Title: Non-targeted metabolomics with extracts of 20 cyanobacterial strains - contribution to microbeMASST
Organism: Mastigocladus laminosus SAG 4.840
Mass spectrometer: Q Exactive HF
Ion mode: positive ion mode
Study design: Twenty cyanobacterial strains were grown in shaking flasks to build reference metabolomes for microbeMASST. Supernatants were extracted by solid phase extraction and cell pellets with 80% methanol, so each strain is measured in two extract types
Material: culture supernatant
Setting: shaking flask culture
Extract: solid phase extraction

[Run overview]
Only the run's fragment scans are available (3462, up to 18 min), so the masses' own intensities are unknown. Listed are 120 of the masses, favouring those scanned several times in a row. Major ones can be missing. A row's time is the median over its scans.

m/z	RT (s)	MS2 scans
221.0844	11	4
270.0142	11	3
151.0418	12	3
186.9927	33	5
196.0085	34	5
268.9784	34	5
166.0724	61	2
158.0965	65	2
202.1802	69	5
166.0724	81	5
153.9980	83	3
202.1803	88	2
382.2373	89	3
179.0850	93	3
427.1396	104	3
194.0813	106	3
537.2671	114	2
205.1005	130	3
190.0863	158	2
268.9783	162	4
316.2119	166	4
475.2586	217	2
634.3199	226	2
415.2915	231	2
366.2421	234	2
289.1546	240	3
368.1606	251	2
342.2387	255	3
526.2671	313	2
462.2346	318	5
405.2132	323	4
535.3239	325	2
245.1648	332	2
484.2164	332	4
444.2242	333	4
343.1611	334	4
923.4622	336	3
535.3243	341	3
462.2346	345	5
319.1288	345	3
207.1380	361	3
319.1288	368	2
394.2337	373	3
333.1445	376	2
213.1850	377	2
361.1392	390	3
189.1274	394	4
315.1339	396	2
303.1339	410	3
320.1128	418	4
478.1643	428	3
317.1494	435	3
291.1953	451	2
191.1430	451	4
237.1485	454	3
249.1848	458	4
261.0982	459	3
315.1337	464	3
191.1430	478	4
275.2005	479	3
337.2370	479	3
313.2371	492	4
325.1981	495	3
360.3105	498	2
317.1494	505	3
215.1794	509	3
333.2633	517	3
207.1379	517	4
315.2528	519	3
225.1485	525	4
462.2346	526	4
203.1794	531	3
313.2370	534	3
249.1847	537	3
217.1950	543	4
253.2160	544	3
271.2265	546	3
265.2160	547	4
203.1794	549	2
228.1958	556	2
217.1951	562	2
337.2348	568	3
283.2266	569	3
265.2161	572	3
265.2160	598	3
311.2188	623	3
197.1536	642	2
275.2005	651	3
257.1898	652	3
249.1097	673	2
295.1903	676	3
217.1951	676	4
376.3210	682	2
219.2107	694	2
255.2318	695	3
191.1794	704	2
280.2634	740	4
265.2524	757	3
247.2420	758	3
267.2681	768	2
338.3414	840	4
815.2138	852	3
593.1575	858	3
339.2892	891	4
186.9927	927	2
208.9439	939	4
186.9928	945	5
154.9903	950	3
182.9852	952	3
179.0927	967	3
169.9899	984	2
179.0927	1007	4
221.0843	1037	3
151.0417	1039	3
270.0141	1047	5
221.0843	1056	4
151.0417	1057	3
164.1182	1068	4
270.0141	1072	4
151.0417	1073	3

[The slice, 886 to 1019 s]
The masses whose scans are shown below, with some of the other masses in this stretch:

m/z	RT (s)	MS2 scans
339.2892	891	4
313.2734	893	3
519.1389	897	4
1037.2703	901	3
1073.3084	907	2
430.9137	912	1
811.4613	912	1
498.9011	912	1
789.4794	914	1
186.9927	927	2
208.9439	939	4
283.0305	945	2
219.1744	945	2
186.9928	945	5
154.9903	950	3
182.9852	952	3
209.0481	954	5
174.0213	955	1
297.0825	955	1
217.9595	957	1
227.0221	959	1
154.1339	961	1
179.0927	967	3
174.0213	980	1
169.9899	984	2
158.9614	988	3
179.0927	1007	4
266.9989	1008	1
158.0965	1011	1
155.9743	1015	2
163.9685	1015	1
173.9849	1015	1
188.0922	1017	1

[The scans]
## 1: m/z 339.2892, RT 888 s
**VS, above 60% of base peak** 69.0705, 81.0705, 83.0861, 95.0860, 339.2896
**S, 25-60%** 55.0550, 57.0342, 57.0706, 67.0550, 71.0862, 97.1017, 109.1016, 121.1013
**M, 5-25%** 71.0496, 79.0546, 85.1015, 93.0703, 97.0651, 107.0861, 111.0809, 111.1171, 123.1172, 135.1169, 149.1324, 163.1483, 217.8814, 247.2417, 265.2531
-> Ion formula C21H39O3+; adduct and structure open. Confidence 1.00. Class: Glycerolipids.
Fragment ions:
- 55.0550: C4H7+
- 57.0342: C3H5O+
- 57.0706: C4H9+
- 67.0550: C5H7+
- 69.0705: C5H9+
- 71.0496: C4H7O+
- 71.0862: C5H11+
- 79.0546: C6H7+
- 81.0705: C6H9+
- 83.0861: C6H11+
- 85.1015: C6H13+
- 93.0703: C7H9+
- 95.0860: C7H11+
- 97.0651: C6H9O+
- 97.1017: C7H13+
- 107.0861: C8H11+
- 109.1016: C8H13+
- 111.0809: C7H11O+
- 111.1171: C8H15+
- 121.1013: C9H13+
- 123.1172: C9H15+
- 135.1169: C10H15+
- 149.1324: C11H17+ (C10H22O3 lost)
- 163.1483: C12H19+ (C9H20O3 lost)
- 247.2417: C18H31+ (C3H8O3 lost)
- 265.2531: C18H33O+ (C3H6O2 lost)
- 339.2896: C21H39O3+ precursor

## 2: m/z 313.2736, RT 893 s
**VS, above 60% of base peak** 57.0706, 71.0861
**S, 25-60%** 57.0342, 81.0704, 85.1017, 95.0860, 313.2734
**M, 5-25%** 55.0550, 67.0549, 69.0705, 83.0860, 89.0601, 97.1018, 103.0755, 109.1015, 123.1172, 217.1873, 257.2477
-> Ion formula C19H37O3+; adduct and structure open. Confidence 1.00.
Fragment ions:
- 55.0550: C4H7+
- 57.0342: C3H5O+
- 57.0706: C4H9+
- 67.0549: C5H7+
- 69.0705: C5H9+
- 71.0861: C5H11+
- 81.0704: C6H9+
- 83.0860: C6H11+
- 85.1017: C6H13+
- 95.0860: C7H11+
- 97.1018: C7H13+
- 103.0755: C5H11O2+
- 109.1015: C8H13+
- 123.1172: C9H15+ (C10H22O3 lost)
- 257.2477: C16H33O2+ (C3H4O lost)
- 313.2734: C19H37O3+ precursor

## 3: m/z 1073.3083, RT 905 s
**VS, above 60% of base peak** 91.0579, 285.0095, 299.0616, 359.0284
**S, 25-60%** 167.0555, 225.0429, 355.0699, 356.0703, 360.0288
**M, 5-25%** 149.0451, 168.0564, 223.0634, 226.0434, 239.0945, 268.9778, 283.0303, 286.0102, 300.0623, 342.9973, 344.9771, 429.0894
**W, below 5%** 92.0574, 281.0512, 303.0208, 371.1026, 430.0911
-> Likely siloxane background ion. Confidence 0.95.

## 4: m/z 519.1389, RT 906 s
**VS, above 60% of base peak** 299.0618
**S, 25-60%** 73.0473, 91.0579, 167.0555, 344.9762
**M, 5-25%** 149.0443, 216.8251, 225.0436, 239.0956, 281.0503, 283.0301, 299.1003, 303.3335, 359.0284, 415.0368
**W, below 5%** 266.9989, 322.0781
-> Likely siloxane background ion. Confidence 0.95.

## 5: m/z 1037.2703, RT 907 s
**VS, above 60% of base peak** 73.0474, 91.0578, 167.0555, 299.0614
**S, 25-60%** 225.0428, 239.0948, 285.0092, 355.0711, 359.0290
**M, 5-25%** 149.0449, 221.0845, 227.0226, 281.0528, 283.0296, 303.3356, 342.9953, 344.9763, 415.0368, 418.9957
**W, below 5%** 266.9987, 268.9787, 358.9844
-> Likely siloxane background ion. Confidence 0.95.

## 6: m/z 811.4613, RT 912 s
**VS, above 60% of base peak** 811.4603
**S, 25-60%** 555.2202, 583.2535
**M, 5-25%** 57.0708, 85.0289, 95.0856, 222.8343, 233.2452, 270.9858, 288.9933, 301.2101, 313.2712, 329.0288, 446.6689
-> Low-mass fragments fit 95.0856 C7H11+, 85.0289 C4H5O2+.

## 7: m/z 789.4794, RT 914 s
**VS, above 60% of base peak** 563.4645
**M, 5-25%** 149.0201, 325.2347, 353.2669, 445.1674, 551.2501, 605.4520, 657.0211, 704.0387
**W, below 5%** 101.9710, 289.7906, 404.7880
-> Tentatively the lipid SQDG 30:0 (C39H74O12S, [M+Na]+). Confidence 0.52.
Fragment ions:
- 353.2669: C19H38NaO4+
- 551.2501: C23H44NaO11S+

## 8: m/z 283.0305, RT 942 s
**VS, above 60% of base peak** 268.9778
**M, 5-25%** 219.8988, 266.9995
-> Likely inorganic or metal-containing ion. Confidence 0.65.

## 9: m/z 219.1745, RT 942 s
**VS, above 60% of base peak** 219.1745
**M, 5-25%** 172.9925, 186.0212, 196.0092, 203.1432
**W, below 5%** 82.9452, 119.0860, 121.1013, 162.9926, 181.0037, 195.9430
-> Likely formula C15H22O ([M+H]+, ion C15H23O+).

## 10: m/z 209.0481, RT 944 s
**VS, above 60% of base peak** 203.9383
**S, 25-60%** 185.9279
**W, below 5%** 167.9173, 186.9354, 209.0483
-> Likely inorganic or metal-containing ion. Confidence 0.80.

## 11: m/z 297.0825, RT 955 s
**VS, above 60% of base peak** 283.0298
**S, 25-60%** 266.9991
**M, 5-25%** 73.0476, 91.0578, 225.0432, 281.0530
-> Reads as iron adduct ion (FeC10H25O4S+). Confidence 0.68.

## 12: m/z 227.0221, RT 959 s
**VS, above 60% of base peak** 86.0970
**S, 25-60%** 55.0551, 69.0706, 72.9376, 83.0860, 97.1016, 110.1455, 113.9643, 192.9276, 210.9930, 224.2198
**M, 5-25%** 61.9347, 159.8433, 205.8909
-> Unknown.

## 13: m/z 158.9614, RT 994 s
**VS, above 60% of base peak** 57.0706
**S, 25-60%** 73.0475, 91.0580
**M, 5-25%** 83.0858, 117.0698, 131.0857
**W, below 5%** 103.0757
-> No annotation.

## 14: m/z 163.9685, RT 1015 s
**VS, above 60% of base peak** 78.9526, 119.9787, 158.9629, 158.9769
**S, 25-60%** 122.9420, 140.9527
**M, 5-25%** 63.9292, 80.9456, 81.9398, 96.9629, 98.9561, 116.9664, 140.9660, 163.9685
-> Likely inorganic or metal-containing ion. Confidence 0.80.

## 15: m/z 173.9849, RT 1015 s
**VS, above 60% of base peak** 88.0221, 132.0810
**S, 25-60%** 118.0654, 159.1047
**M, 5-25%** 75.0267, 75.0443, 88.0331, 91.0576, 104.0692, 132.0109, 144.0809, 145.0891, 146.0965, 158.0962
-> Unknown.

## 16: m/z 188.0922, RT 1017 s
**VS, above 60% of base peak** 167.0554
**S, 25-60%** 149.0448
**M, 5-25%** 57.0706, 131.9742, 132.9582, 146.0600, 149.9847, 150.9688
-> Likely siloxane background ion. Confidence 0.95.

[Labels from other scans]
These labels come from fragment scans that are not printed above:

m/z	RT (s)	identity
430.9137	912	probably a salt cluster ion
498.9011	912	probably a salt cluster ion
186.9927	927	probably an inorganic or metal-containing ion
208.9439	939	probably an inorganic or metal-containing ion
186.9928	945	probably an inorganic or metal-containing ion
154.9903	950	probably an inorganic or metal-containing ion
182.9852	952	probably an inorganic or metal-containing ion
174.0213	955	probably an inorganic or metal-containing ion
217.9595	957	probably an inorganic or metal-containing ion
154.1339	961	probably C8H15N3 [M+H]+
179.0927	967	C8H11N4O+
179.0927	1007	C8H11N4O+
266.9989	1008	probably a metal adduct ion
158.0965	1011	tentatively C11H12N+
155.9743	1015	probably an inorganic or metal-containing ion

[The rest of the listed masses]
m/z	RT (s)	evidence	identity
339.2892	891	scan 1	C21H39O3+
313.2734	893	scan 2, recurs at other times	C19H37O3+ (perhaps background, or a peak's tail)
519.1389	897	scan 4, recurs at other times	probably a siloxane background ion (perhaps background, or a peak's tail)
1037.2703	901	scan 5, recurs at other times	probably a siloxane background ion (perhaps background, or a peak's tail)
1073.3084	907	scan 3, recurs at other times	probably a siloxane background ion (perhaps background, or a peak's tail)
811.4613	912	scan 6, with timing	probably [M+2Na-H]+ of the molecule that gives 789.4794 (tentatively SQDG 30:0)
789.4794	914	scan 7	tentatively SQDG 30:0, C39H74O12S [M+Na]+
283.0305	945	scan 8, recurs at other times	probably an inorganic or metal-containing ion (perhaps background, or a peak's tail)
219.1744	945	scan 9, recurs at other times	probably C15H22O [M+H]+ (perhaps background, or a peak's tail)
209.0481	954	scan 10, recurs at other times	probably an inorganic or metal-containing ion (perhaps background, or a peak's tail)
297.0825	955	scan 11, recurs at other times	probably an iron adduct ion (perhaps background, or a peak's tail)
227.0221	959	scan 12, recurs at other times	unassigned (perhaps background, or a peak's tail)
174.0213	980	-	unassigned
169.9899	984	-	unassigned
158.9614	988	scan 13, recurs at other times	unassigned (perhaps background, or a peak's tail)
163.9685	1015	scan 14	probably an inorganic or metal-containing ion
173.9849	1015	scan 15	unassigned
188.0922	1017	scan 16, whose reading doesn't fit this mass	unassigned

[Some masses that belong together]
- At 914 s, 2 masses probably come from one molecule, tentatively SQDG 30:0 (C39H74O12S): 789.4794 [M+Na]+ and 811.4613 [M+2Na-H]+.